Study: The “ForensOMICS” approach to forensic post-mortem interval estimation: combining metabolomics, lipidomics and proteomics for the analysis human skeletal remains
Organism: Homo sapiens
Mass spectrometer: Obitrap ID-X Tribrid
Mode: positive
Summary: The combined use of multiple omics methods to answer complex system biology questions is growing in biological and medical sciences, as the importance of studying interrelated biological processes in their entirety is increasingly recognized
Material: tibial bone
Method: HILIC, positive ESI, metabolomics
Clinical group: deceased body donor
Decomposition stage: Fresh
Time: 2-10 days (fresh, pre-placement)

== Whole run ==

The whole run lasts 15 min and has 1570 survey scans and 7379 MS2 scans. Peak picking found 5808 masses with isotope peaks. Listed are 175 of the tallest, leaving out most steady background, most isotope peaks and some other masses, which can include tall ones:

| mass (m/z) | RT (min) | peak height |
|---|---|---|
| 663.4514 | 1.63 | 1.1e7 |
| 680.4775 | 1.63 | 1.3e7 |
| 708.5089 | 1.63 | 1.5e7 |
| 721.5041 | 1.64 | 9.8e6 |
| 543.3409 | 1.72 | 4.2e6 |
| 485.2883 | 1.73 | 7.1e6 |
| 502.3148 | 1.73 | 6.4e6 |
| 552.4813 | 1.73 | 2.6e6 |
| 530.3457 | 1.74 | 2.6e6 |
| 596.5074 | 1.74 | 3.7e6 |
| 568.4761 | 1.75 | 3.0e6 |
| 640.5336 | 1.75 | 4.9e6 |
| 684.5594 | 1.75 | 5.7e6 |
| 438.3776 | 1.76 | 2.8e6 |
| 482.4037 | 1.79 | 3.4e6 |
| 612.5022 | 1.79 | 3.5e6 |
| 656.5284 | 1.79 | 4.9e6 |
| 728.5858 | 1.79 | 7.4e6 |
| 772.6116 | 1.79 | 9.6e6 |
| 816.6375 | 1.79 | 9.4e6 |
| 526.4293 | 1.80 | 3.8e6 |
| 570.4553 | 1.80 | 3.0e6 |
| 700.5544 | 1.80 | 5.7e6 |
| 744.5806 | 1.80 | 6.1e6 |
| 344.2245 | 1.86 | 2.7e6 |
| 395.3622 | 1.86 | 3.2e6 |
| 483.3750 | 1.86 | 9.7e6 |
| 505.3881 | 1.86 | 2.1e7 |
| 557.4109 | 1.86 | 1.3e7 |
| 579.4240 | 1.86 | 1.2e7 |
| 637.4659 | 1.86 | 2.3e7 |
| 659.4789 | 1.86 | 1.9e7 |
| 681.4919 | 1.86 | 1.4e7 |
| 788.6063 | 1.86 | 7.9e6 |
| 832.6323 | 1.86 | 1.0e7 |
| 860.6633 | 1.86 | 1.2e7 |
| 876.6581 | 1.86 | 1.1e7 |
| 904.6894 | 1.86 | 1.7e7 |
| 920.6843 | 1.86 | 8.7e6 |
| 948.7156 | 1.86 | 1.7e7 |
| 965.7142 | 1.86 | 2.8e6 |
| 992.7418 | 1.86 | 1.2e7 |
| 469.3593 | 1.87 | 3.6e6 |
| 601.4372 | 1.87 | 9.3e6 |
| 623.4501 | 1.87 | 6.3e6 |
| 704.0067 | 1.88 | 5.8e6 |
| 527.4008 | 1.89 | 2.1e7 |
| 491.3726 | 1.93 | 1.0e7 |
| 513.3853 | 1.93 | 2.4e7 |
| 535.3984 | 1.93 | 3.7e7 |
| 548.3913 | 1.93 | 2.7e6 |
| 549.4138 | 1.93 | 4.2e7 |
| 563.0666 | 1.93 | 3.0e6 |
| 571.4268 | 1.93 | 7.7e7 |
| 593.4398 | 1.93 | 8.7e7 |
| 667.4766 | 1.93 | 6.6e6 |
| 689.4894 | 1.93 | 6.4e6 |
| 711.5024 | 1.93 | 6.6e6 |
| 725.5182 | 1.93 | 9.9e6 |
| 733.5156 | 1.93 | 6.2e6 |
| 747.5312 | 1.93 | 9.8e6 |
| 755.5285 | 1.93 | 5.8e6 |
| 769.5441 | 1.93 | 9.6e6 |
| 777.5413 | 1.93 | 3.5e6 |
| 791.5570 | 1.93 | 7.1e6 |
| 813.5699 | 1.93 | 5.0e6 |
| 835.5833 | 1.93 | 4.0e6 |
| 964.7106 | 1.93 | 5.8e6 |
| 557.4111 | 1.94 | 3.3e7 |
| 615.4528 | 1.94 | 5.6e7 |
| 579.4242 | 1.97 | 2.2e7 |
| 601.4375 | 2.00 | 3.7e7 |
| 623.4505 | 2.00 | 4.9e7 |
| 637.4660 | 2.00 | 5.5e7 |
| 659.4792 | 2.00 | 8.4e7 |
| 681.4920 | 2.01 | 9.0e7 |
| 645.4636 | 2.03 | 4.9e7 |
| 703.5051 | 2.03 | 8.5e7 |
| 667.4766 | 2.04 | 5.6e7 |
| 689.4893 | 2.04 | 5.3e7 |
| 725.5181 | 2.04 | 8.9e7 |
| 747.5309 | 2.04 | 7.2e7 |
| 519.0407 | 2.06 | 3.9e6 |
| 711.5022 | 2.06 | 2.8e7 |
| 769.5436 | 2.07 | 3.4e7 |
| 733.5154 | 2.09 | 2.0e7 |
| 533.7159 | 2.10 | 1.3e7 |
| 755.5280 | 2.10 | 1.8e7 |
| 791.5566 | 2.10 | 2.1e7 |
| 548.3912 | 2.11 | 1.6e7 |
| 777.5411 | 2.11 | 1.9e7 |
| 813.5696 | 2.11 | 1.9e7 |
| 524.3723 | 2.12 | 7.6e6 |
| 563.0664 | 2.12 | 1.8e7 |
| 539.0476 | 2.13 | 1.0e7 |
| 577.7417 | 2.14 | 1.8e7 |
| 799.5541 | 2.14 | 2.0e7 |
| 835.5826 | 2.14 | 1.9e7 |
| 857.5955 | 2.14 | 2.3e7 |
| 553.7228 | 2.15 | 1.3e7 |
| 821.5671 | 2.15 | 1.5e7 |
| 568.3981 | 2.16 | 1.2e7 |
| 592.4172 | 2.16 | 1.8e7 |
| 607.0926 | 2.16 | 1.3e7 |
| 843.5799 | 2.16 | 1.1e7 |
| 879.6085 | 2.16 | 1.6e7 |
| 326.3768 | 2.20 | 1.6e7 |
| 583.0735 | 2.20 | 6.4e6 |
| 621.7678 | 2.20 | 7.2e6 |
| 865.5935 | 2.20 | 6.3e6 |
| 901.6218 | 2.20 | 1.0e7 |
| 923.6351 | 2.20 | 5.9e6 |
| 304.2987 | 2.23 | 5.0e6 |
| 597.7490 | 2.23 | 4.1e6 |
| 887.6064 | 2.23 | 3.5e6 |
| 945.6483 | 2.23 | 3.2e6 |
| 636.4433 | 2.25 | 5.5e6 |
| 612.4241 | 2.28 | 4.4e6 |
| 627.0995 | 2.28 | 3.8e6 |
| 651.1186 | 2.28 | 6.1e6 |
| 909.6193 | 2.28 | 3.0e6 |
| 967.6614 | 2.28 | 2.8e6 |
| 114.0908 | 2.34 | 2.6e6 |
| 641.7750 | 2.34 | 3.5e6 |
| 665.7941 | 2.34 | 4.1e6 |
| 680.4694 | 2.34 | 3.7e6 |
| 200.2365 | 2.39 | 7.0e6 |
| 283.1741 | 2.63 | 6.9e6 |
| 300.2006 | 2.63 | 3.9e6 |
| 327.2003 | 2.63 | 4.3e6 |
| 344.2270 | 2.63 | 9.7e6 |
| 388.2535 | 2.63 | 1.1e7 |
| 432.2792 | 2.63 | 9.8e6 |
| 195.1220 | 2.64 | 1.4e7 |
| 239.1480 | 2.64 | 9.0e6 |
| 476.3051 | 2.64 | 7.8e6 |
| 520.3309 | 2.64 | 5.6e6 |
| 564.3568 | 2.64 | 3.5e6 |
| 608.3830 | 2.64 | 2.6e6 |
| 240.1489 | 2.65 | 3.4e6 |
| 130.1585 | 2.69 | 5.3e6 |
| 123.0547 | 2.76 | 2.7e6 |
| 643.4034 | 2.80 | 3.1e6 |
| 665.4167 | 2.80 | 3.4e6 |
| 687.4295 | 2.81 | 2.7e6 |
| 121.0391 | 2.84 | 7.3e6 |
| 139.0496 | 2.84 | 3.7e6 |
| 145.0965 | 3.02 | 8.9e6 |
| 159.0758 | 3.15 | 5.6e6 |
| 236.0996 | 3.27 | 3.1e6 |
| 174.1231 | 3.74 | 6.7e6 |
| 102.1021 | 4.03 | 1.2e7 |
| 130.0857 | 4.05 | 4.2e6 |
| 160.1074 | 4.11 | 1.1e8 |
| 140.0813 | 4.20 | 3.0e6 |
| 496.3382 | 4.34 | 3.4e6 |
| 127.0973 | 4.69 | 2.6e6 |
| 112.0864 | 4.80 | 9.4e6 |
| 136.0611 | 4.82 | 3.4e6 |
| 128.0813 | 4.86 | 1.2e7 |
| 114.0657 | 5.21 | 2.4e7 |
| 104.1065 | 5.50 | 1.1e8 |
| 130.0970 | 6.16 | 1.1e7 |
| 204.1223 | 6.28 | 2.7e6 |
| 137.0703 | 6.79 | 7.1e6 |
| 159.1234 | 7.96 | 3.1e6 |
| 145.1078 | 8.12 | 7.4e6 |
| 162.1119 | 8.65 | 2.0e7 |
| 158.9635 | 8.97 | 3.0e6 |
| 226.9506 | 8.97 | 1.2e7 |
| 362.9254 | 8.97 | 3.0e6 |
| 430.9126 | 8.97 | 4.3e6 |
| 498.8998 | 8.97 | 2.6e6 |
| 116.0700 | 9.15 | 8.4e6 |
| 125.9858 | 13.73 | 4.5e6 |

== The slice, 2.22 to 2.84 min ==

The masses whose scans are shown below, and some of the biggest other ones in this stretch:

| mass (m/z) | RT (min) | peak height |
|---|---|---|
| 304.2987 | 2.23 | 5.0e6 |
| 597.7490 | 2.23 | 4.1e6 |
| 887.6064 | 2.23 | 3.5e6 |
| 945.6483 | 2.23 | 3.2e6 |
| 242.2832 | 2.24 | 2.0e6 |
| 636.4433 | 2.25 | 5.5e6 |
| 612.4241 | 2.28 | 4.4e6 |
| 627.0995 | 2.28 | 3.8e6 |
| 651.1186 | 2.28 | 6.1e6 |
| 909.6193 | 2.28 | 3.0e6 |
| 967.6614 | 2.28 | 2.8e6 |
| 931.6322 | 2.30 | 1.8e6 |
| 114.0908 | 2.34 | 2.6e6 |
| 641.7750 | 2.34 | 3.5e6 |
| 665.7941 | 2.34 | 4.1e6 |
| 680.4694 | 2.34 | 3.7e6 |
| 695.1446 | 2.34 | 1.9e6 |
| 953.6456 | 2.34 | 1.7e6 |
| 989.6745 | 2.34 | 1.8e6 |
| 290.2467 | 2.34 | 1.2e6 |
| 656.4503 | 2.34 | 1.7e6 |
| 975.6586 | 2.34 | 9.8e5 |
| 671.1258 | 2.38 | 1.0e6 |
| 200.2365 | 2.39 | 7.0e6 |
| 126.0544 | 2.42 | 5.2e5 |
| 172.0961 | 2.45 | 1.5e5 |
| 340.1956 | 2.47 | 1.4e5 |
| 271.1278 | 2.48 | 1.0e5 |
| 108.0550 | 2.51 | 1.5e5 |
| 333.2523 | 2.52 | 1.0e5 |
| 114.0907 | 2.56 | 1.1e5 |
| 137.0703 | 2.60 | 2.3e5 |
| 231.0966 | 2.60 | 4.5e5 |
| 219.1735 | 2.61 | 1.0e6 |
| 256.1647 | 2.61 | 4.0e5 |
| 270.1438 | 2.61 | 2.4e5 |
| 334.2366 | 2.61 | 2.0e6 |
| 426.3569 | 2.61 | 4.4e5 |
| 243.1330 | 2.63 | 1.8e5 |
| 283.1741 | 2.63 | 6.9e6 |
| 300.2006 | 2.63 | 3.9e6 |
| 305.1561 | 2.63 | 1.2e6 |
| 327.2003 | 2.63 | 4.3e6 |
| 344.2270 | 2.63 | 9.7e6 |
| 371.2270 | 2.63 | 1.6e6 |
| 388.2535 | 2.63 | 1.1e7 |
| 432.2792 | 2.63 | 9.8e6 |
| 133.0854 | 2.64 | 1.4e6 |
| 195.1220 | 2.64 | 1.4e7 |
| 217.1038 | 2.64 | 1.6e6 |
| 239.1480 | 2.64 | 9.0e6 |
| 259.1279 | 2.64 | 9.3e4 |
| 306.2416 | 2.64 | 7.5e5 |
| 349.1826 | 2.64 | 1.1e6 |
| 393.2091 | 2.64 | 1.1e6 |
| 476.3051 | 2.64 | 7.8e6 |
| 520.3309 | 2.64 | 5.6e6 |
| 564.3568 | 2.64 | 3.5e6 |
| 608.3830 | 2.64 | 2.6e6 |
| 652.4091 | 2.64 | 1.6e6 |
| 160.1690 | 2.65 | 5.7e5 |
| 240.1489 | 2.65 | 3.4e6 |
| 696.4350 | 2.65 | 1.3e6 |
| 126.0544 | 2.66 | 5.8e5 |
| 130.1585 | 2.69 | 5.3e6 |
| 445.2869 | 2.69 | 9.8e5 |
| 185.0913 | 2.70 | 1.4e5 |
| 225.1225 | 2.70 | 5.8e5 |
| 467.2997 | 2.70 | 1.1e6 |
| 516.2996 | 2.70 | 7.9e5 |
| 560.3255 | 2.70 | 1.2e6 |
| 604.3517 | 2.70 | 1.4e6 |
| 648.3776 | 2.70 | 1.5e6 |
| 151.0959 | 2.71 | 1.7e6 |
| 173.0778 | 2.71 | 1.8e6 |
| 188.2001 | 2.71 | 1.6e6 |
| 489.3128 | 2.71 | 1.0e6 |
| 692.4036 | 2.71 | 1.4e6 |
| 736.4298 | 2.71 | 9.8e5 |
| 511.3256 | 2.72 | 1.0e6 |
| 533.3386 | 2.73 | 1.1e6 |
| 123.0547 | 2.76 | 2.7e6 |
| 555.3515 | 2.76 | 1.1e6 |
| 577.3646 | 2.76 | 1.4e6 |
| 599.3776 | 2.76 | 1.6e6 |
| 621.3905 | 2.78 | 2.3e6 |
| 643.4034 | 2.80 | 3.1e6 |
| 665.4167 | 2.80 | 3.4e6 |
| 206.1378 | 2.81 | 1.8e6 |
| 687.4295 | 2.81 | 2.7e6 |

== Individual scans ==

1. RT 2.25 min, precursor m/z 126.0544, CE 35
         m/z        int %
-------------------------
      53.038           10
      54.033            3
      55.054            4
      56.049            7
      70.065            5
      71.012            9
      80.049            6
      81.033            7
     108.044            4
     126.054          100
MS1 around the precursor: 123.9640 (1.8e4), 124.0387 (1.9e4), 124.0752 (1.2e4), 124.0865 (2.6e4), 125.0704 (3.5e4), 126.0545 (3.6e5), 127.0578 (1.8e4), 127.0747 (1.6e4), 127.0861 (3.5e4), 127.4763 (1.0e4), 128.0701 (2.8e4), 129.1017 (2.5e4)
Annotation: Ion formula C6H8NO2+; adduct and structure open. (p = 1.00).
Annotated peaks:
  m/z 53.038 C4H5+ loss of C2H3NO2
  m/z 54.033 C3H4N+ loss of C3H4O2
  m/z 55.054 C4H7+ loss of C2HNO2
  m/z 56.049 C3H6N+ loss of C3H2O2
  m/z 70.065 C4H8N+ loss of C2O2
  m/z 71.012 C3H3O2+ loss of C3H5N
  m/z 80.049 C5H6N+ loss of CH2O2
  m/z 81.033 C5H5O+ loss of CH3NO
  m/z 108.044 C6H6NO+ loss of H2O
  m/z 126.054 C6H8NO2+ (precursor)

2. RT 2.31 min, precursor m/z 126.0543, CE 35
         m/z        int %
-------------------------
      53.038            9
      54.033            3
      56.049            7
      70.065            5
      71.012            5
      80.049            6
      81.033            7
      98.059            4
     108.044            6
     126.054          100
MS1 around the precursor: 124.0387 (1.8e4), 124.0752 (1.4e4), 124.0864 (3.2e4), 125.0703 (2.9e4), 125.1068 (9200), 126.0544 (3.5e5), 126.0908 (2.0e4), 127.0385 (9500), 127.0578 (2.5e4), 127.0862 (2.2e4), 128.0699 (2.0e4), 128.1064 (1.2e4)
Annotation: Ion formula C6H8NO2+; adduct and structure open. Possibly formed in the source. (p = 1.00).
Annotated peaks:
  m/z 53.038 C4H5+ loss of C2H3NO2
  m/z 54.033 C3H4N+ loss of C3H4O2
  m/z 56.049 C3H6N+ loss of C3H2O2
  m/z 70.065 C4H8N+ loss of C2O2
  m/z 71.012 C3H3O2+ loss of C3H5N
  m/z 80.049 C5H6N+ loss of CH2O2
  m/z 81.033 C5H5O+ loss of CH3NO
  m/z 98.059 C5H8NO+ loss of CO
  m/z 108.044 C6H6NO+ loss of H2O
  m/z 126.054 C6H8NO2+ (precursor)

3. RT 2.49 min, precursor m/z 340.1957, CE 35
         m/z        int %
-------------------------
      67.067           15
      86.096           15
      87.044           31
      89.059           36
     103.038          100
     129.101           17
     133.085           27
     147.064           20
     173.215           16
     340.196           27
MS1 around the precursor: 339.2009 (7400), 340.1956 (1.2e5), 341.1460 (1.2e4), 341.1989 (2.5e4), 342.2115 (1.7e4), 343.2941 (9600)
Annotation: Ion formula C14H30NO8+; adduct and structure open. (p = 0.99).
Candidates for C14H26O8 [M+NH4]+, with the chance of each:
  12% 1,4,7,10,13,16,19-heptaoxacyclohenicosan-2-one, O=C1COCCOCCOCCOCCOCCOCCO1
  5% C=COCCOCCOCCOCCOCCOCC(=O)O
  3% CC(C)(C)OC(=O)COCCOCCOCCOCC(=O)O
  80% not listed
Annotated peaks:
  m/z 87.044 C4H7O2+
  m/z 89.059 C4H9O2+
  m/z 103.038 C4H7O3+
  m/z 133.085 C6H13O3+
  m/z 147.064 C6H11O4+ loss of C8H19NO4
  m/z 340.196 C14H30NO8+ (precursor)

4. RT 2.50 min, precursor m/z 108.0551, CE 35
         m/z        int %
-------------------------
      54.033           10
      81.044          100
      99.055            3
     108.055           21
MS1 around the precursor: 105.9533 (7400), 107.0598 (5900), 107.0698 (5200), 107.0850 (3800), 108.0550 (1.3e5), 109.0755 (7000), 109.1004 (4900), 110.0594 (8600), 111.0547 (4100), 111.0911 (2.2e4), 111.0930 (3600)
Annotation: Likely formula C5H5N3 ([M+H]+, ion C5H6N3+). (p = 1.00).
Candidates for C5H5N3 [M+H]+, with the chance of each:
  41% 2-(1H-imidazol-5-yl)acetonitrile, N#CCc1cnc[nH]1
  59% not listed
Annotated peaks:
  m/z 54.033 C3H4N+ loss of C2H2N2
  m/z 81.044 C4H5N2+ loss of HCN
  m/z 108.055 C5H6N3+ (precursor)

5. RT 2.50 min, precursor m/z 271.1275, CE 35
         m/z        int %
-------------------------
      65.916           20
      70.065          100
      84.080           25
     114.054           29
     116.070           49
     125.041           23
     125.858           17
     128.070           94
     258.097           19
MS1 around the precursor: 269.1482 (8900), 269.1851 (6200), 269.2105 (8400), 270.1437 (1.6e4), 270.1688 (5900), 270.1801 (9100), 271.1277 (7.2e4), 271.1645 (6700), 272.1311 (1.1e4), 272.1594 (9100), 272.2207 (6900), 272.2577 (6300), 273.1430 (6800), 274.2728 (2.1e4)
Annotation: Likely formula C12H18N2O5 ([M+H]+, ion C12H19N2O5+). (p = 0.95). Likely class: Carboxylic acids and derivatives.
Candidates for C12H18N2O5 [M+H]+, with the chance of each:
  13% COC(=O)C1CCCN1C(=O)N1CCCC1C(=O)O
  87% not listed
Annotated peaks:
  m/z 70.065 C4H8N+
  m/z 84.080 C5H10N+ loss of C7H9NO5
  m/z 114.054 C5H8NO2+ loss of C7H11NO3
  m/z 116.070 C5H10NO2+ loss of C7H9NO3
  m/z 128.070 C6H10NO2+ loss of C6H9NO3

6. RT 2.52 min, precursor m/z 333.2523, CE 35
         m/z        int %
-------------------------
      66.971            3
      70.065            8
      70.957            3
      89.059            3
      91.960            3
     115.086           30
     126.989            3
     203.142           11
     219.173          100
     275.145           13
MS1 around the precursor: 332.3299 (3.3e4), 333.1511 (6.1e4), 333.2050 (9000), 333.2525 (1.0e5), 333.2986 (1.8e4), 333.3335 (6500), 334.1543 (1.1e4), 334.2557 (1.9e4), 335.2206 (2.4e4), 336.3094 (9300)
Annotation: Likely formula C20H32N2O2 ([M+H]+, ion C20H33N2O2+). (p = 0.96). Likely class: Carboxylic acids and derivatives.
Annotated peaks:
  m/z 70.065 C4H8N+
  m/z 115.086 C5H11N2O+
  m/z 203.142 C14H19O+ loss of C6H14N2O
  m/z 219.173 C15H23O+ loss of C5H10N2O

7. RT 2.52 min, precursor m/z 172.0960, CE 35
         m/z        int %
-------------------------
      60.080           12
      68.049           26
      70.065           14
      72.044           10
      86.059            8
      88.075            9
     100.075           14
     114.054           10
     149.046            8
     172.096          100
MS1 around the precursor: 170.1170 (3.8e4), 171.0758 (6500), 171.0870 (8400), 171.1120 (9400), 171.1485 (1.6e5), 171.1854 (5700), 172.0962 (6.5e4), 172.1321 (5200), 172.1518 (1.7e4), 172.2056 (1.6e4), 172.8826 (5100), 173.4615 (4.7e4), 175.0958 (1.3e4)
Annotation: Ion formula C8H14NO3+; adduct and structure open. (p = 0.94).
Candidates for C8H13NO3 [M+H]+, with the chance of each:
  13% 3-morpholin-4-yloxolan-2-one, O=C1OCCC1N1CCOCC1
  87% not listed
Annotated peaks:
  m/z 60.080 C3H10N+ loss of C5H4O3
  m/z 68.049 C4H6N+ loss of C4H8O3
  m/z 70.065 C4H8N+ loss of C4H6O3
  m/z 72.044 C3H6NO+ loss of C5H8O2
  m/z 86.059 C4H8NO+ loss of C4H6O2
  m/z 88.075 C4H10NO+ loss of C4H4O2
  m/z 100.075 C5H10NO+ loss of C3H4O2
  m/z 114.054 C5H8NO2+ loss of C3H6O
  m/z 172.096 C8H14NO3+ (precursor)

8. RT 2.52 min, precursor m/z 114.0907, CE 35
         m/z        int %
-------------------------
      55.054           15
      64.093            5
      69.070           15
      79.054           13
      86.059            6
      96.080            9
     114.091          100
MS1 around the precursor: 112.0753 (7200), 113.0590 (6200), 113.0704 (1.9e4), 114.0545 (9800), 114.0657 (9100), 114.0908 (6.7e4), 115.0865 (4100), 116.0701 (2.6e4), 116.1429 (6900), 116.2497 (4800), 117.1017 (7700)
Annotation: Ion formula C6H12NO+; adduct and structure open. Possibly formed in the source. (p = 1.00).
Annotated peaks:
  m/z 55.054 C4H7+ loss of C2H5NO
  m/z 69.070 C5H9+ loss of CH3NO
  m/z 79.054 C6H7+ loss of H2O + NH3
  m/z 86.059 C4H8NO+ loss of C2H4
  m/z 96.080 C6H10N+ loss of H2O
  m/z 114.091 C6H12NO+ (precursor)

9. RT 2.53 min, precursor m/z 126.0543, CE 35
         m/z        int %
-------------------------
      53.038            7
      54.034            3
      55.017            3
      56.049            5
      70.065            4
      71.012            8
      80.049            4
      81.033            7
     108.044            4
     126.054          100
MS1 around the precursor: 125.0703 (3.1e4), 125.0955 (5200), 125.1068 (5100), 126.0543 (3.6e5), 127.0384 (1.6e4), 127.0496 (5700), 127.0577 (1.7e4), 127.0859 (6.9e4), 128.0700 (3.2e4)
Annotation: Likely formula C6H7NO2 ([M+H]+, ion C6H8NO2+). (p = 0.99).
Candidates for C6H7NO2 [M+H]+, with the chance of each:
  6% 2-methyl-4H-1,4-oxazepin-5-one, CC1=CNC(=O)C=CO1
  4% Cc1occc(=O)c1N (in silico)
  3% Cc1c(N)occc1=O (in silico)
  87% not listed
Annotated peaks:
  m/z 53.038 C4H5+ loss of C2H3NO2
  m/z 54.034 C3H4N+ loss of C3H4O2
  m/z 55.017 C3H3O+ loss of C3H5NO
  m/z 56.049 C3H6N+ loss of C3H2O2
  m/z 70.065 C4H8N+ loss of C2O2
  m/z 71.012 C3H3O2+ loss of C3H5N
  m/z 80.049 C5H6N+ loss of CH2O2
  m/z 81.033 C5H5O+ loss of CH3NO
  m/z 108.044 C6H6NO+ loss of H2O
  m/z 126.054 C6H8NO2+ (precursor)

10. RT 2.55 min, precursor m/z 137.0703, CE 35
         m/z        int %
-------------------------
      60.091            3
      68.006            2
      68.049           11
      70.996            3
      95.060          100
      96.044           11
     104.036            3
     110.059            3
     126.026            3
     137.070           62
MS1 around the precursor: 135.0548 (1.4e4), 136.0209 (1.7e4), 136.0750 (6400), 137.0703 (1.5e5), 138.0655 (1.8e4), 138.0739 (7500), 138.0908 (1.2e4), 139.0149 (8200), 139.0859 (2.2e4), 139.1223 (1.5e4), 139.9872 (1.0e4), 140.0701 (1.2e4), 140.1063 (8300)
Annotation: Ion formula C7H9N2O+; adduct and structure open. (p = 1.00).
Annotated peaks:
  m/z 68.049 C4H6N+ loss of C3H3NO
  m/z 95.060 C5H7N2+ loss of C2H2O
  m/z 96.044 C5H6NO+ loss of C2H3N
  m/z 137.070 C7H9N2O+ (precursor)

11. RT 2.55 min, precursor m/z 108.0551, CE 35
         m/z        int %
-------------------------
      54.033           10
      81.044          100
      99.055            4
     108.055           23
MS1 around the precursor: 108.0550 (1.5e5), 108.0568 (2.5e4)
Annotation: Likely formula C5H5N3 ([M+H]+, ion C5H6N3+). (p = 1.00).
Candidates for C5H5N3 [M+H]+, with the chance of each:
  41% 2-(1H-imidazol-5-yl)acetonitrile, N#CCc1cnc[nH]1
  59% not listed
Annotated peaks:
  m/z 54.033 C3H4N+ loss of C2H2N2
  m/z 81.044 C4H5N2+ loss of HCN
  m/z 108.055 C5H6N3+ (precursor)

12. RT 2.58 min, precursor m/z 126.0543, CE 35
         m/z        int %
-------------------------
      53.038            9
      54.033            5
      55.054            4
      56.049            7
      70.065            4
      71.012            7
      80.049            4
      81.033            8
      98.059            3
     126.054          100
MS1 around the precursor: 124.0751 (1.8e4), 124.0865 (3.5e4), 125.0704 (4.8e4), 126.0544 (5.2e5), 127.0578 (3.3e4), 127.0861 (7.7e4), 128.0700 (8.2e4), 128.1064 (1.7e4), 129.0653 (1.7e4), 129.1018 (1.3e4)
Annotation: Ion formula C6H8NO2+; adduct and structure open. (p = 1.00).
Annotated peaks:
  m/z 53.038 C4H5+ loss of C2H3NO2
  m/z 54.033 C3H4N+ loss of C3H4O2
  m/z 55.054 C4H7+ loss of C2HNO2
  m/z 56.049 C3H6N+ loss of C3H2O2
  m/z 70.065 C4H8N+ loss of C2O2
  m/z 71.012 C3H3O2+ loss of C3H5N
  m/z 80.049 C5H6N+ loss of CH2O2
  m/z 81.033 C5H5O+ loss of CH3NO
  m/z 98.059 C5H8NO+ loss of CO
  m/z 126.054 C6H8NO2+ (precursor)

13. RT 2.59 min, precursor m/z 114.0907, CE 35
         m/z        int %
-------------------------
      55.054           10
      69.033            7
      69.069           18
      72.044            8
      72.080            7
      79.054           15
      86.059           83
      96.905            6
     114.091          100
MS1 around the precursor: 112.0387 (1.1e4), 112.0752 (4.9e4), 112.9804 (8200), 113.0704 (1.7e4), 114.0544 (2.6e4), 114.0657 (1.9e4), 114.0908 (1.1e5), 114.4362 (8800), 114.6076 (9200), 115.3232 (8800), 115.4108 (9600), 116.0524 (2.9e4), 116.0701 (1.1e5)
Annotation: Ion formula C6H12NO+; adduct and structure open. Possibly formed in the source. (p = 1.00).
Annotated peaks:
  m/z 55.054 C4H7+ loss of C2H5NO
  m/z 69.033 C4H5O+ loss of C2H7N
  m/z 69.069 C5H9+ loss of CH3NO
  m/z 72.044 C3H6NO+ loss of C3H6
  m/z 72.080 C4H10N+ loss of C2H2O
  m/z 79.054 C6H7+ loss of H2O + NH3
  m/z 86.059 C4H8NO+ loss of C2H4
  m/z 114.091 C6H12NO+ (precursor)

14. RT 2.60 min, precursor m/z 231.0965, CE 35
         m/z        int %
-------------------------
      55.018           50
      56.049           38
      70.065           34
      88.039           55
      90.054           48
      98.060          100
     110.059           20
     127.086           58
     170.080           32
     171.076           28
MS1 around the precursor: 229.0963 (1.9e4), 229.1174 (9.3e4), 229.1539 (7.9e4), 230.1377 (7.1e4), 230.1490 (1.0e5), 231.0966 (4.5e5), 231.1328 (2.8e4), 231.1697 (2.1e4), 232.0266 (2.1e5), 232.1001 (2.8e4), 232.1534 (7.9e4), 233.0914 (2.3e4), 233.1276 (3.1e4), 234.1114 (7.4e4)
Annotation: Ion formula C9H15N2O5+; adduct and structure open. (p = 0.99). Likely class: Carboxylic acids and derivatives.
Annotated peaks:
  m/z 55.018 C3H3O+ loss of C6H12N2O4
  m/z 56.049 C3H6N+ loss of C6H9NO5
  m/z 70.065 C4H8N+ loss of C5H7NO5
  m/z 88.039 C3H6NO2+ loss of C6H9NO3
  m/z 90.054 C3H8NO2+ loss of C6H7NO3
  m/z 98.060 C5H8NO+ loss of C4H7NO4
  m/z 110.059 C6H8NO+ loss of C3H7NO4
  m/z 127.086 C6H11N2O+ loss of C3H4O4
  m/z 170.080 C8H12NO3+ loss of CH3NO2
  m/z 171.076 C7H11N2O3+ loss of C2H4O2

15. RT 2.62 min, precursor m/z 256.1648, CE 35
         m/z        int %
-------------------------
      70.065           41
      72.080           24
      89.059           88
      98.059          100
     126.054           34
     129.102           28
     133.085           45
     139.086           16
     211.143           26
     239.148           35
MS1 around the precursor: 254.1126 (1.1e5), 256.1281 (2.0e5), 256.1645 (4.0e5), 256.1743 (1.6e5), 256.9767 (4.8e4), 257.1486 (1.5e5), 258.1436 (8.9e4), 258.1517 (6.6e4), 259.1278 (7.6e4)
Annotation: Best ion formula, uncertain: C12H22N3O3+. (p = 0.74). Likely class: Carboxylic acids and derivatives.
Annotated peaks:
  m/z 70.065 C4H8N+ loss of C8H14N2O3
  m/z 72.080 C4H10N+ loss of C8H12N2O3
  m/z 98.059 C5H8NO+ loss of C7H14N2O2
  m/z 126.054 C6H8NO2+ loss of C6H14N2O
  m/z 129.102 C6H13N2O+ loss of C6H9NO2
  m/z 139.086 C7H11N2O+ loss of C5H11NO2
  m/z 211.143 C11H19N2O2+ loss of CH3NO

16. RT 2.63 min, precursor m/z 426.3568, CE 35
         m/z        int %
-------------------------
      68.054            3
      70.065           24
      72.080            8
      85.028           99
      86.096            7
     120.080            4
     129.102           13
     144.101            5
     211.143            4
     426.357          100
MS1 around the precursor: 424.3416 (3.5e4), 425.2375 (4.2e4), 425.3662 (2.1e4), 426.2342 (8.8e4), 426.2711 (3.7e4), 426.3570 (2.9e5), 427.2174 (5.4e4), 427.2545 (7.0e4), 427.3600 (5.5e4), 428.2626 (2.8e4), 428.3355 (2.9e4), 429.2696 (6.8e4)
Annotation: Level 3: CAR 18:1 | C25H47NO4 | [M+H]+. The chain is known only by its carbons and double bonds.
Annotated peaks:
  m/z 70.065 C4H8N+
  m/z 72.080 C4H10N+
  m/z 85.028 C4H5O2+
  m/z 86.096 C5H12N+
  m/z 120.080 C8H10N+
  m/z 144.101 C7H14NO2+
  m/z 426.357 C25H48NO4+ (precursor)

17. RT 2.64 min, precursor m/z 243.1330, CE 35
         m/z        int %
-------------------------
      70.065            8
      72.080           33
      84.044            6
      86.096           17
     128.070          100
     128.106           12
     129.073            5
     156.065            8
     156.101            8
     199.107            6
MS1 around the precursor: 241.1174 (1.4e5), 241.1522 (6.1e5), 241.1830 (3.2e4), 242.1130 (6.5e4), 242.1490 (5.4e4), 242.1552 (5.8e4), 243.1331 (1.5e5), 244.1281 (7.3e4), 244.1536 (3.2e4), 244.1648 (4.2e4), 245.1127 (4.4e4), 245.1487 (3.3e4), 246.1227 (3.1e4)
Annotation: Likely formula C11H18N2O4 ([M+H]+, ion C11H19N2O4+). (p = 0.86). Likely class: Carboxylic acids and derivatives.
Annotated peaks:
  m/z 70.065 C4H8N+ loss of C7H11NO4
  m/z 72.080 C4H10N+ loss of C7H9NO4
  m/z 84.044 C4H6NO+ loss of C7H13NO3
  m/z 86.096 C5H12N+ loss of C6H7NO4
  m/z 128.070 C6H10NO2+ loss of C5H9NO2
  m/z 128.106 C7H14NO+ loss of C4H5NO3
  m/z 156.065 C7H10NO3+ loss of C4H9NO
  m/z 156.101 C8H14NO2+ loss of C3H5NO2
  m/z 199.107 C9H15N2O3+ loss of C2H4O

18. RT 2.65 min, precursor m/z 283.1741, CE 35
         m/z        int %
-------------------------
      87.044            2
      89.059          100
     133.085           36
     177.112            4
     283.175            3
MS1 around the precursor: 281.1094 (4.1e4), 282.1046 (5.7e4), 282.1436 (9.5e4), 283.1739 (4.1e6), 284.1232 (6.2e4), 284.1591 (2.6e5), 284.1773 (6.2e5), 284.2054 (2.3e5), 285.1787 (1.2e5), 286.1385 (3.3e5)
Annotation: Neutral formula C12H26O7 ([M+H]+); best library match Hexaethylene glycol, SMILES C(COCCO)OCCOCCOCCOCCO. Class: Organic oxygen compounds / Organooxygen compounds.
Annotated peaks:
  m/z 87.044 C4H7O2+
  m/z 89.059 C4H9O2+ loss of C8H18O5
  m/z 133.085 C6H13O3+ loss of C6H14O4
  m/z 177.112 C8H17O4+ loss of C4H10O3
  m/z 283.175 C12H27O7+ (precursor)

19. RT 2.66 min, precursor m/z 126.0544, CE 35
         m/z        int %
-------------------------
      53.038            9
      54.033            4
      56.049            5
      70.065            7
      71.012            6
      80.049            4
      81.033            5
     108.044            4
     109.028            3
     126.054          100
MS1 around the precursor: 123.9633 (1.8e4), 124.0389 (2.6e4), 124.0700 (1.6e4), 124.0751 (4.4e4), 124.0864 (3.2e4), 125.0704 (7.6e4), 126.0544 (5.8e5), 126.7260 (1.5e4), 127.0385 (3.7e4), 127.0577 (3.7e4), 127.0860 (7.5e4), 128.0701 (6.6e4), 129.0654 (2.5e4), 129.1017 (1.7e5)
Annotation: Ion formula C6H8NO2+; adduct and structure open. (p = 1.00).
Annotated peaks:
  m/z 53.038 C4H5+ loss of C2H3NO2
  m/z 54.033 C3H4N+ loss of C3H4O2
  m/z 56.049 C3H6N+ loss of C3H2O2
  m/z 70.065 C4H8N+ loss of C2O2
  m/z 71.012 C3H3O2+ loss of C3H5N
  m/z 80.049 C5H6N+ loss of CH2O2
  m/z 81.033 C5H5O+ loss of CH3NO
  m/z 108.044 C6H6NO+ loss of H2O
  m/z 109.028 C6H5O2+ loss of NH3
  m/z 126.054 C6H8NO2+ (precursor)

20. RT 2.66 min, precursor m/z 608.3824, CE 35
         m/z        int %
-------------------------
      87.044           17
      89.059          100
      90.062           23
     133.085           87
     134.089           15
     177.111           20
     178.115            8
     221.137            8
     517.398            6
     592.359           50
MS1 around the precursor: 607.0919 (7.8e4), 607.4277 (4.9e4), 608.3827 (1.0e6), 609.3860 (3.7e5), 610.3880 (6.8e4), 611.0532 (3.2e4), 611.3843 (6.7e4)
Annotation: [M+NH4]+ of C26H54O14, probably HO-PEG13-OH, OCCOCCOCCOCCOCCOCCOCCOCCOCCOCCOCCOCCOCCO. (p = 0.80). Likely class: Organooxygen compounds. A better scan would help confirm this.
Candidates for C26H54O14 [M+NH4]+, with the chance of each:
  80% HO-PEG13-OH, OCCOCCOCCOCCOCCOCCOCCOCCOCCOCCOCCOCCOCCO
  20% not listed
Annotated peaks:
  m/z 87.044 C4H7O2+
  m/z 89.059 C4H9O2+
  m/z 133.085 C6H13O3+
  m/z 177.111 C8H17O4+
  m/z 221.137 C10H21O5+

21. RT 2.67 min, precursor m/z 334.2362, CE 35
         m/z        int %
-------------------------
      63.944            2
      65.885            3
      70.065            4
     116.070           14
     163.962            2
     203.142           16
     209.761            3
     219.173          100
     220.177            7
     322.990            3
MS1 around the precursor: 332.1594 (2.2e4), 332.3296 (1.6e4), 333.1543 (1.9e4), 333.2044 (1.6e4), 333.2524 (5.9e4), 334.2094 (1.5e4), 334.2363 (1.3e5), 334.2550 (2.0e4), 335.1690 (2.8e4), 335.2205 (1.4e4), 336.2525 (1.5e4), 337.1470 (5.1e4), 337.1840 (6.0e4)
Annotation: Likely formula C20H31NO3 ([M+H]+, ion C20H32NO3+). (p = 0.99). Likely class: Carboxylic acids and derivatives.
Candidates for C20H31NO3 [M+H]+, with the chance of each:
  22% CC(C)(C)c1cc(CN2CCCC2C(=O)O)cc(C(C)(C)C)c1O (in silico)
  78% not listed
Annotated peaks:
  m/z 70.065 C4H8N+
  m/z 116.070 C5H10NO2+
  m/z 203.142 C14H19O+ loss of C6H13NO2
  m/z 219.173 C15H23O+ loss of C5H9NO2

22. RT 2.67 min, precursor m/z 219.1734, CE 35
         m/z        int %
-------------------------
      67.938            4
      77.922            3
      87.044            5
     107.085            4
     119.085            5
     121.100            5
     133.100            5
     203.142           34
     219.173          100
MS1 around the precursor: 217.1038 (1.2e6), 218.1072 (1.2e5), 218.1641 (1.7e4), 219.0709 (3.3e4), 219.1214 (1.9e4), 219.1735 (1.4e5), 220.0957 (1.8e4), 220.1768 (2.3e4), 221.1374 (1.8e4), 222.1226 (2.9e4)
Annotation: Comes out with scan 21, which has this ion among its fragments, so it may be a piece broken off in the ion source. Going by this scan only: Ion formula C15H23O+; adduct and structure open. Possibly formed in the source. (p = 1.00).
Annotated peaks:
  m/z 107.085 C8H11+ loss of C7H12O
  m/z 119.085 C9H11+ loss of C6H12O
  m/z 121.100 C9H13+ loss of C6H10O
  m/z 133.100 C10H13+ loss of C5H10O
  m/z 203.142 C14H19O+ loss of CH4
  m/z 219.173 C15H23O+ (precursor)

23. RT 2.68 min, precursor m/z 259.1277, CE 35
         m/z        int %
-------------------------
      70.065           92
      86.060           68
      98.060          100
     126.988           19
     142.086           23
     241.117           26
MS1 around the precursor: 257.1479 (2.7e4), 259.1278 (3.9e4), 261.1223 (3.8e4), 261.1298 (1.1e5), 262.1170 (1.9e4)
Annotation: Likely formula C11H18N2O5 ([M+H]+, ion C11H19N2O5+). (p = 0.85). Likely class: Carboxylic acids and derivatives.
Annotated peaks:
  m/z 70.065 C4H8N+ loss of C7H11NO5
  m/z 86.060 C4H8NO+ loss of C7H11NO4
  m/z 98.060 C5H8NO+ loss of C6H11NO4
  m/z 126.988 C4HNO4+•
  m/z 142.086 C7H12NO2+ loss of C4H7NO3
  m/z 241.117 C11H17N2O4+ loss of H2O

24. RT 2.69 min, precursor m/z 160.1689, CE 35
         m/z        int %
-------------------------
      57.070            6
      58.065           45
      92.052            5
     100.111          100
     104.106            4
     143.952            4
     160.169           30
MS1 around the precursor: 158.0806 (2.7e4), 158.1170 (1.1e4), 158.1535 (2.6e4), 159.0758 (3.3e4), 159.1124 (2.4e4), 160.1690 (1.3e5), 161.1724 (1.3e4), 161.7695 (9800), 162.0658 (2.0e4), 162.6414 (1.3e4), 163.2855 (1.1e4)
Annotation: Likely formula C9H21NO ([M+H]+, ion C9H22NO+). (p = 0.98).
Candidates for C9H21NO [M+H]+, with the chance of each:
  15% 4-[butyl(methyl)amino]butan-2-ol, CCCCN(C)CCC(C)O (in silico)
  85% not listed
Annotated peaks:
  m/z 57.070 C4H9+ loss of C5H13NO
  m/z 58.065 C3H8N+ loss of C6H14O
  m/z 100.111 C6H14N+ loss of C3H8O
  m/z 104.106 C5H14NO+ loss of C4H8
  m/z 160.169 C9H22NO+ (precursor)

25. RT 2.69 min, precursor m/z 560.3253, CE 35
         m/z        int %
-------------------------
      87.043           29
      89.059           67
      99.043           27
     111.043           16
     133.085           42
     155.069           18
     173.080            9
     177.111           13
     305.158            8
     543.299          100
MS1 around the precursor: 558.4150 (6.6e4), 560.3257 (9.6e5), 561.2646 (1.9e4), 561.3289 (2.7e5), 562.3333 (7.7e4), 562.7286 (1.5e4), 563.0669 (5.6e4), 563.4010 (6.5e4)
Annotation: Likely formula C24H46O13 ([M+NH4]+, ion C24H50NO13+). (p = 0.97).
Annotated peaks:
  m/z 87.043 C4H7O2+
  m/z 89.059 C4H9O2+
  m/z 99.043 C5H7O2+
  m/z 111.043 C6H7O2+
  m/z 133.085 C6H13O3+
  m/z 155.069 C8H11O3+
  m/z 173.080 C8H13O4+
  m/z 177.111 C8H17O4+
  m/z 305.158 C14H25O7+
  m/z 543.299 C24H47O13+ loss of NH3

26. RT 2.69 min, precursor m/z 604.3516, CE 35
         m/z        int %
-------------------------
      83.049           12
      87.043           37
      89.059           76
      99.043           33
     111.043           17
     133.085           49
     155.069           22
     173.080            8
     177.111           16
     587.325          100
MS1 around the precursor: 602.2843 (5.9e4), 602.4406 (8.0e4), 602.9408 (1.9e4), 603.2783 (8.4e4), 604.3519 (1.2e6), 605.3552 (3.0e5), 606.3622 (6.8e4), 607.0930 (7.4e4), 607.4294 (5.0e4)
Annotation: Likely formula C26H50O14 ([M+NH4]+, ion C26H54NO14+). (p = 0.96).
Annotated peaks:
  m/z 83.049 C5H7O+
  m/z 87.043 C4H7O2+
  m/z 89.059 C4H9O2+
  m/z 99.043 C5H7O2+
  m/z 111.043 C6H7O2+
  m/z 133.085 C6H13O3+
  m/z 155.069 C8H11O3+
  m/z 173.080 C8H13O4+
  m/z 177.111 C8H17O4+
  m/z 587.325 C26H51O14+ loss of NH3

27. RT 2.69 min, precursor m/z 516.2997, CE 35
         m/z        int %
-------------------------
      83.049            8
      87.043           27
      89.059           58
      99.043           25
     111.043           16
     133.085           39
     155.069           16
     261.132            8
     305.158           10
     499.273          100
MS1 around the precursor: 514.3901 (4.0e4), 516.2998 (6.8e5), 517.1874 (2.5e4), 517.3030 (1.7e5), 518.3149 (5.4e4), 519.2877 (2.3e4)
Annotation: Likely formula C22H42O12 ([M+NH4]+, ion C22H46NO12+). (p = 0.91).
Candidates for C22H42O12 [M+NH4]+, with the chance of each:
  24% OCCOCCOCCOCCOC1COC2C(OCCOCCOCCOCCO)COC12
  16% O=C(CCCCC(=O)OCCOCCOCCOCCO)OCCOCCOCCOCCO
  60% not listed
Annotated peaks:
  m/z 83.049 C5H7O+
  m/z 87.043 C4H7O2+
  m/z 89.059 C4H9O2+
  m/z 99.043 C5H7O2+
  m/z 111.043 C6H7O2+
  m/z 133.085 C6H13O3+
  m/z 155.069 C8H11O3+
  m/z 261.132 C12H21O6+
  m/z 499.273 C22H43O12+ loss of NH3

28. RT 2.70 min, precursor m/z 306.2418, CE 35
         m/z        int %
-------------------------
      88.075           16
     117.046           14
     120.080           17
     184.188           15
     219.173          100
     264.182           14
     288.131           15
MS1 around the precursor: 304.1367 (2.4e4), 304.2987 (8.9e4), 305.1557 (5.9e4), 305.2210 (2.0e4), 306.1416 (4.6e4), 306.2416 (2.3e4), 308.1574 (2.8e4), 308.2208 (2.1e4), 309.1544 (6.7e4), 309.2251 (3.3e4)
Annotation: Ion formula C19H32NO2+; adduct and structure open. (p = 0.97). Likely class: Benzene and substituted derivatives.
Annotated peaks:
  m/z 88.075 C4H10NO+
  m/z 120.080 C8H10N+ loss of C11H22O2
  m/z 219.173 C15H23O+ loss of C4H9NO

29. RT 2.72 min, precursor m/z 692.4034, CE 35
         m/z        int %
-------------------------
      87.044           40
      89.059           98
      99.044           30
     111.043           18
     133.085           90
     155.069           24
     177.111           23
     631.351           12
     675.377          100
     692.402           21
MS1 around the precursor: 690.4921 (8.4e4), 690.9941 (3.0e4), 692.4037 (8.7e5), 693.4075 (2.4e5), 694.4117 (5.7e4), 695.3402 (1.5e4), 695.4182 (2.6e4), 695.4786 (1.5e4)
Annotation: Likely formula C30H58O16 ([M+NH4]+, ion C30H62NO16+). (p = 0.90).
Candidates for C30H58O16 [M+NH4]+, with the chance of each:
  8% OCCOCCOCCOCCOCCOCCOC1COC2C(OCCOCCOCCOCCOCCOCCO)COC12 (in silico)
  4% O=C(O)CCCCC(=O)OCCOCCOCCOCCOCCOCCOCCOCCOCCOCCOCCOCCO
  3% O=C(CCCCC(=O)OCCOCCOCCOCCOCCOCCO)OCCOCCOCCOCCOCCOCCO (in silico)
  85% not listed
Annotated peaks:
  m/z 87.044 C4H7O2+
  m/z 89.059 C4H9O2+
  m/z 99.044 C5H7O2+
  m/z 111.043 C6H7O2+
  m/z 133.085 C6H13O3+
  m/z 155.069 C8H11O3+
  m/z 177.111 C8H17O4+
  m/z 631.351 C28H55O15+ loss of C2H7NO
  m/z 675.377 C30H59O16+ loss of NH3
  m/z 692.402 C30H62NO16+ (precursor)

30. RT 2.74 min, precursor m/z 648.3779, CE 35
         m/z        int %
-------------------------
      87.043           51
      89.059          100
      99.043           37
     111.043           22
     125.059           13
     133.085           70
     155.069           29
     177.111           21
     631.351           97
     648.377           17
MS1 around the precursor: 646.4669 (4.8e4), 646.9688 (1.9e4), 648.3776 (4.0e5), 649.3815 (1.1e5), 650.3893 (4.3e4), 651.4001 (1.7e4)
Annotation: Likely formula C28H54O15 ([M+NH4]+, ion C28H58NO15+). (p = 0.92).
Candidates for C28H54O15 [M+NH4]+, with the chance of each:
  8% OCCOCCOCCOCCOCCOCCOC1COC2C(OCCOCCOCCOCCOCCO)COC12 (in silico)
  5% O=C(O)CCCCC(=O)OCCOCCOCCOCCOCCOCCOCCOCCOCCOCCOCCO
  87% not listed
Annotated peaks:
  m/z 87.043 C4H7O2+
  m/z 89.059 C4H9O2+
  m/z 99.043 C5H7O2+
  m/z 111.043 C6H7O2+
  m/z 125.059 C7H9O2+
  m/z 133.085 C6H13O3+
  m/z 155.069 C8H11O3+
  m/z 177.111 C8H17O4+
  m/z 631.351 C28H55O15+ loss of NH3
  m/z 648.377 C28H58NO15+ (precursor)

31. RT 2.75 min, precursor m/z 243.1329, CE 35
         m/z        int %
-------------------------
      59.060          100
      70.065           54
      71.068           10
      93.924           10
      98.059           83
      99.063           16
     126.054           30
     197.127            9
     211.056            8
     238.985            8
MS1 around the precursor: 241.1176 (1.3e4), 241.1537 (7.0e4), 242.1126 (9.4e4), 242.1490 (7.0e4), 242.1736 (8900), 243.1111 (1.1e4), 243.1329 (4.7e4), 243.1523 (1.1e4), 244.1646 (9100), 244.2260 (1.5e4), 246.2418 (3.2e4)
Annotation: Likely formula C11H18N2O4 ([M+H]+, ion C11H19N2O4+). (p = 0.92). Likely class: Carboxylic acids and derivatives.
Candidates for C11H18N2O4 [M+H]+, with the chance of each:
  8% CC(C)C(NC(=O)C1CCCN1C=O)C(=O)O (in silico)
  5% CC(C)C(NC(=O)CN1CCCC1=O)C(=O)O
  87% not listed
Annotated peaks:
  m/z 59.060 C2H7N2+ loss of C9H12O4
  m/z 70.065 C4H8N+ loss of C7H11NO4
  m/z 98.059 C5H8NO+ loss of C6H11NO3
  m/z 126.054 C6H8NO2+ loss of C5H11NO2
  m/z 197.127 C10H17N2O2+ loss of CH2O2

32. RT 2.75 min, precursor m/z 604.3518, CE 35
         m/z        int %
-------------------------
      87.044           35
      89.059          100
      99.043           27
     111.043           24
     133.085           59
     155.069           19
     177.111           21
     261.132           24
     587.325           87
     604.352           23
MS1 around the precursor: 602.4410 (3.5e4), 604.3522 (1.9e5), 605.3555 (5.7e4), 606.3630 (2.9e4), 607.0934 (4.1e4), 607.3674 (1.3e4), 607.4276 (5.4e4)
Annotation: Likely formula C26H50O14 ([M+NH4]+, ion C26H54NO14+). (p = 0.92).
Annotated peaks:
  m/z 87.044 C4H7O2+
  m/z 89.059 C4H9O2+
  m/z 99.043 C5H7O2+
  m/z 111.043 C6H7O2+
  m/z 133.085 C6H13O3+
  m/z 155.069 C8H11O3+
  m/z 177.111 C8H17O4+
  m/z 261.132 C12H21O6+
  m/z 587.325 C26H51O14+ loss of NH3
  m/z 604.352 C26H54NO14+ (precursor)

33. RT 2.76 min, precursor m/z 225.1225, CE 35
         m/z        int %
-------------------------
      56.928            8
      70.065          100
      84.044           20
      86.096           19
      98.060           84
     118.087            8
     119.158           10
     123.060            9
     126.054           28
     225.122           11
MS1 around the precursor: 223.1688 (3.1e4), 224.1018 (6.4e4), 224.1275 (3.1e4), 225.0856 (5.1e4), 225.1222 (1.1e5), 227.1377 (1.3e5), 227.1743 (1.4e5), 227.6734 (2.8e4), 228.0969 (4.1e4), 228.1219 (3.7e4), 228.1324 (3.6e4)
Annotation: Ion formula C11H17N2O3+; adduct and structure open. (p = 0.99).
Candidates, with the chance of each:
  26% O=CC1CCCN1C(=O)C1CCCN1C=O as [M+H]+
  4% CC(C)C(NC(=O)C1CCCN1C=O)C(=O)O as [M+H-H2O]+ (in silico)
  70% not listed
Annotated peaks:
  m/z 70.065 C4H8N+ loss of C7H9NO3
  m/z 84.044 C4H6NO+ loss of C7H11NO2
  m/z 86.096 C5H12N+ loss of C6H5NO3
  m/z 98.060 C5H8NO+ loss of C6H9NO2
  m/z 126.054 C6H8NO2+ loss of C5H9NO
  m/z 225.122 C11H17N2O3+ (precursor)

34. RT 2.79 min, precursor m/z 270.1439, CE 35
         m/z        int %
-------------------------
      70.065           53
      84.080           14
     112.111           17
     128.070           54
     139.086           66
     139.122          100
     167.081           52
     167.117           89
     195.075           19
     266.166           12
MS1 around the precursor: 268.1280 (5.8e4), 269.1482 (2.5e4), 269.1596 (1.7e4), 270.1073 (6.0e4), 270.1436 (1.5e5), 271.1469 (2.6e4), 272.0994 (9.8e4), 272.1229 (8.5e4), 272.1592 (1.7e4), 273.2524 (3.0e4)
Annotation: Best ion formula, uncertain: C12H20N3O4+. (p = 0.65).
Candidates for C12H19N3O4 [M+H]+, with the chance of each:
  10% Pro-Pro-Gly, O=C(O)CNC(=O)C1CCCN1C(=O)C1CCCN1
  90% not listed
Annotated peaks:
  m/z 70.065 C4H8N+
  m/z 84.080 C5H10N+ loss of C7H10N2O4
  m/z 112.111 C7H14N+ loss of C5H6N2O4
  m/z 128.070 C6H10NO2+ loss of C6H10N2O2
  m/z 139.086 C7H11N2O+ loss of C5H9NO3
  m/z 139.122 C8H15N2+ loss of C4H5NO4
  m/z 167.081 C8H11N2O2+ loss of C4H9NO2
  m/z 167.117 C9H15N2O+ loss of C3H5NO3
  m/z 195.075 C9H11N2O3+ loss of C3H9NO

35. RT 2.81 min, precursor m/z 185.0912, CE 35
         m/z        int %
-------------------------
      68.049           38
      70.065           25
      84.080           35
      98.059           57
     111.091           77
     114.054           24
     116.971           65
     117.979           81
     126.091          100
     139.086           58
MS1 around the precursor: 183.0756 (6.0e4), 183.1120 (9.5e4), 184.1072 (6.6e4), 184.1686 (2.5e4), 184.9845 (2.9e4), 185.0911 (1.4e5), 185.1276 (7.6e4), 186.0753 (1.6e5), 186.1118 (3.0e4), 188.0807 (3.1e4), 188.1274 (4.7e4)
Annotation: Best ion formula, uncertain: C8H13N2O3+. (p = 0.84). Likely class: Carboxylic acids and derivatives.
Candidates for C8H12N2O3 [M+H]+, with the chance of each:
  15% CC(NC(=O)C1CC=CN1)C(=O)O (in silico)
  4% S,R,R-cyclo(Ala, OHPro), CC1N=C(O)C2CC(O)CN2C1=O
  4% NC1CC2CCC(C(=O)O)N2C1=O
  77% not listed
Annotated peaks:
  m/z 68.049 C4H6N+ loss of C4H7NO3
  m/z 70.065 C4H8N+ loss of C4H5NO3
  m/z 84.080 C5H10N+ loss of C3H3NO3
  m/z 98.059 C5H8NO+ loss of C3H5NO2
  m/z 111.091 C6H11N2+ loss of C2H2O3
  m/z 114.054 C5H8NO2+ loss of C3H5NO
  m/z 126.091 C7H12NO+ loss of CHNO2
  m/z 139.086 C7H11N2O+ loss of CH2O2

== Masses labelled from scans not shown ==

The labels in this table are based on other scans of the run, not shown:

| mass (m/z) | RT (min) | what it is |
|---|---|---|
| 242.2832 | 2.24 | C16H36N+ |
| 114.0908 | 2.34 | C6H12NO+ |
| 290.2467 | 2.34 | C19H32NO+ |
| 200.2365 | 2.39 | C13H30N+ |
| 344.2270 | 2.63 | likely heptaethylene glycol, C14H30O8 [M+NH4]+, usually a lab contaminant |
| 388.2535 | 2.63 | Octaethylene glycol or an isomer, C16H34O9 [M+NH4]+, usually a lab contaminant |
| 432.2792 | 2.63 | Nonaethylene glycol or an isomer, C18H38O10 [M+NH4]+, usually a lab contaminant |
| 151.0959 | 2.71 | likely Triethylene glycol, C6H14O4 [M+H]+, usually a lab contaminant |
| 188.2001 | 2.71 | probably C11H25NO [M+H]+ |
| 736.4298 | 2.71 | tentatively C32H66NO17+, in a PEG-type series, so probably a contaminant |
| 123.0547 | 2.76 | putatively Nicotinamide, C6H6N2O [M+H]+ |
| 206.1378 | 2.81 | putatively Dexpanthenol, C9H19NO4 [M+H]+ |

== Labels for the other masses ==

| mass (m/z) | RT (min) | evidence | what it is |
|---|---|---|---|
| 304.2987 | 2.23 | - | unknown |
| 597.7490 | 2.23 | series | likely a PEG-type polymer or detergent, one of a series with steps of C2H4O |
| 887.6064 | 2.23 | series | likely a PEG-type polymer or detergent, one of a series with steps of C2H4O |
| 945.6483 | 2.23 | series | likely a PEG-type polymer or detergent, one of a series with steps of C2H4O |
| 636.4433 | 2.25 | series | likely a PEG-type polymer or detergent, one of a series with steps of C2H4O |
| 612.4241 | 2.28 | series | likely a PEG-type polymer or detergent, one of a series with steps of C2H4O |
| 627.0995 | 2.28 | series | likely a PEG-type polymer or detergent, one of a series with steps of C2H4O |
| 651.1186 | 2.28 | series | likely a PEG-type polymer or detergent, one of a series with steps of C2H4O |
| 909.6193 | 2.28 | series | likely a PEG-type polymer or detergent, one of a series with steps of C2H4O |
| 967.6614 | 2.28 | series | likely a PEG-type polymer or detergent, one of a series with steps of C2H4O |
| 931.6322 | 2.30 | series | likely a PEG-type polymer or detergent, one of a series with steps of C2H4O |
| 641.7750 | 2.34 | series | likely a PEG-type polymer or detergent, one of a series with steps of C2H4O |
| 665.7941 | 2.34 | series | likely a PEG-type polymer or detergent, one of a series with steps of C2H4O |
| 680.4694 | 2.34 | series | likely a PEG-type polymer or detergent, one of a series with steps of C2H4O |
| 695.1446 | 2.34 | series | likely a PEG-type polymer or detergent, one of a series with steps of C2H4O |
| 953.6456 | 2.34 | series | likely a PEG-type polymer or detergent, one of a series with steps of C2H4O |
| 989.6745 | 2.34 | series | likely a PEG-type polymer or detergent, one of a series with steps of C2H4O |
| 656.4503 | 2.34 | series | likely a PEG-type polymer or detergent, one of a series with steps of C2H4O |
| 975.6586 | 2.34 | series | likely a PEG-type polymer or detergent, one of a series with steps of C2H4O |
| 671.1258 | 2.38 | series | likely a PEG-type polymer or detergent, one of a series with steps of C2H4O |
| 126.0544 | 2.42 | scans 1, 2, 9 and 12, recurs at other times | probably C6H7NO2 [M+H]+ (perhaps background, or a peak's tail) |
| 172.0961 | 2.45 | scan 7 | C8H14NO3+ |
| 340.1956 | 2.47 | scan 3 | C14H30NO8+ |
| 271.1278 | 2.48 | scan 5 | probably C12H18N2O5 [M+H]+ |
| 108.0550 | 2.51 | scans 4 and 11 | probably C5H5N3 [M+H]+ |
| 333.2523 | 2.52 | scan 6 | probably C20H32N2O2 [M+H]+ |
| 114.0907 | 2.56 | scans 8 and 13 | C6H12NO+ |
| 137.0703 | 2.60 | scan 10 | C7H9N2O+ |
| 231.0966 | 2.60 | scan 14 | C9H15N2O5+ |
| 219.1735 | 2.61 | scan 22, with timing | C15H23O+, probably an in-source fragment of the molecule that gives 334.2366 (C20H31NO3) |
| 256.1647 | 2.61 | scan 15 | tentatively C12H22N3O3+ |
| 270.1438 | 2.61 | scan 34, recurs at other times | tentatively C12H20N3O4+ (perhaps background, or a peak's tail) |
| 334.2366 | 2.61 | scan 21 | probably C20H31NO3 [M+H]+ |
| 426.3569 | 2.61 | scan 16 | CAR 18:1, C25H47NO4 [M+H]+ |
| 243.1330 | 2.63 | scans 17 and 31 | probably C11H18N2O4 [M+H]+ |
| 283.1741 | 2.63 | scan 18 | putatively Hexaethylene glycol, C12H26O7 [M+H]+, usually a lab contaminant |
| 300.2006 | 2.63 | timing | probably [M+NH4]+ of the molecule that gives 283.1741 (putatively Hexaethylene glycol), usually a lab contaminant |
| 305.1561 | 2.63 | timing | probably [M+Na]+ of the molecule that gives 283.1741 (putatively Hexaethylene glycol), usually a lab contaminant |
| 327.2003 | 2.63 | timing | probably [M+H]+ of the molecule that gives 344.2270 (likely heptaethylene glycol), usually a lab contaminant |
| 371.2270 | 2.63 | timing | probably [M+H]+ of the molecule that gives 388.2535 (Octaethylene glycol or an isomer), usually a lab contaminant |
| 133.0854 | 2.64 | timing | probably an in-source fragment of the molecule that gives 283.1741 (putatively Hexaethylene glycol), usually a lab contaminant |
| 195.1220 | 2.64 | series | likely a PEG-type polymer or detergent, one of a series with steps of C2H4O |
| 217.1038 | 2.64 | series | likely a PEG-type polymer or detergent, one of a series with steps of C2H4O |
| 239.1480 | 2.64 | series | likely a PEG-type polymer or detergent, one of a series with steps of C2H4O |
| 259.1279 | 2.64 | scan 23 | probably C11H18N2O5 [M+H]+ |
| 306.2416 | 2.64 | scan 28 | C19H32NO2+ |
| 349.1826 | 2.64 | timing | probably [M+Na]+ of the molecule that gives 344.2270 (likely heptaethylene glycol), usually a lab contaminant |
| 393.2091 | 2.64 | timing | probably [M+Na]+ of the molecule that gives 388.2535 (Octaethylene glycol or an isomer), usually a lab contaminant |
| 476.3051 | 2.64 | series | likely a PEG-type polymer or detergent, one of a series with steps of C2H4O |
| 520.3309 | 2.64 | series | likely a PEG-type polymer or detergent, one of a series with steps of C2H4O |
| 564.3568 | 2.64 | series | likely a PEG-type polymer or detergent, one of a series with steps of C2H4O |
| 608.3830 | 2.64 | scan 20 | likely HO-PEG13-OH, C26H54O14 [M+NH4]+, usually a lab contaminant |
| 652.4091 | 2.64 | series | likely a PEG-type polymer or detergent, one of a series with steps of C2H4O |
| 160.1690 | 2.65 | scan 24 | probably C9H21NO [M+H]+ |
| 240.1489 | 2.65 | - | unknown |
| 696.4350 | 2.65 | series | likely a PEG-type polymer or detergent, one of a series with steps of C2H4O |
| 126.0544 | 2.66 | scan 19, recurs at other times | C6H8NO2+ (perhaps background, or a peak's tail) |
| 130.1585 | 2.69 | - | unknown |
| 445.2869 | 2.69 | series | likely a PEG-type polymer or detergent, one of a series with steps of C2H4O |
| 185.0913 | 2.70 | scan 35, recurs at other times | tentatively C8H13N2O3+ (perhaps background, or a peak's tail) |
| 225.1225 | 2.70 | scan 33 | C11H17N2O3+ |
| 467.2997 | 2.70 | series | likely a PEG-type polymer or detergent, one of a series with steps of C2H4O |
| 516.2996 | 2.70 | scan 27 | probably C22H42O12 [M+NH4]+, in a PEG-type series, so probably a contaminant |
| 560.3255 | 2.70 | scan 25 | probably C24H46O13 [M+NH4]+, in a PEG-type series, so probably a contaminant |
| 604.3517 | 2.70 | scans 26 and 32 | probably C26H50O14 [M+NH4]+, in a PEG-type series, so probably a contaminant |
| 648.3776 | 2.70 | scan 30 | probably C28H54O15 [M+NH4]+, in a PEG-type series, so probably a contaminant |
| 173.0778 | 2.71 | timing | probably [M+Na]+ of the molecule that gives 151.0959 (likely Triethylene glycol), usually a lab contaminant |
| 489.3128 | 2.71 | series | likely a PEG-type polymer or detergent, one of a series with steps of C2H4O |
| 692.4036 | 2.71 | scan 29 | probably C30H58O16 [M+NH4]+, in a PEG-type series, so probably a contaminant |
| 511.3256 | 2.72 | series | likely a PEG-type polymer or detergent, one of a series with steps of C2H4O |
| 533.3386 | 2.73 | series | likely a PEG-type polymer or detergent, one of a series with steps of C2H4O |
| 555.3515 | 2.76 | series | likely a PEG-type polymer or detergent, one of a series with steps of C2H4O |
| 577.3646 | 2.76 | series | likely a PEG-type polymer or detergent, one of a series with steps of C2H4O |
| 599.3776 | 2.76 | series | likely a PEG-type polymer or detergent, one of a series with steps of C2H4O |
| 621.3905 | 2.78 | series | likely a PEG-type polymer or detergent, one of a series with steps of C2H4O |
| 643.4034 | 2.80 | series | likely a PEG-type polymer or detergent, one of a series with steps of C2H4O |
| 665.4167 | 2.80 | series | likely a PEG-type polymer or detergent, one of a series with steps of C2H4O |
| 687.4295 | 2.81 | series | likely a PEG-type polymer or detergent, one of a series with steps of C2H4O |

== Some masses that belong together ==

- At 2.61 min, 2 masses probably come from one molecule, C20H31NO3: 334.2366 [M+H]+ and 219.1735 fragment.
- At 2.63 min, 4 masses probably come from one molecule, putatively Hexaethylene glycol (C12H26O7), usually a lab contaminant: 283.1741 [M+H]+, 305.1561 [M+Na]+, 300.2006 [M+NH4]+ and 133.0854 fragment.
- At 2.63 min, 3 masses probably come from one molecule, Octaethylene glycol or an isomer (C16H34O9), usually a lab contaminant: 388.2535 [M+NH4]+, 371.2270 [M+H]+ and 393.2091 [M+Na]+.
- At 2.63 min, 3 masses probably come from one molecule, likely heptaethylene glycol (C14H30O8), usually a lab contaminant: 344.2270 [M+NH4]+, 327.2003 [M+H]+ and 349.1826 [M+Na]+.
- At 2.71 min, 2 masses probably come from one molecule, likely Triethylene glycol (C6H14O4), usually a lab contaminant: 151.0959 [M+H]+ and 173.0778 [M+Na]+.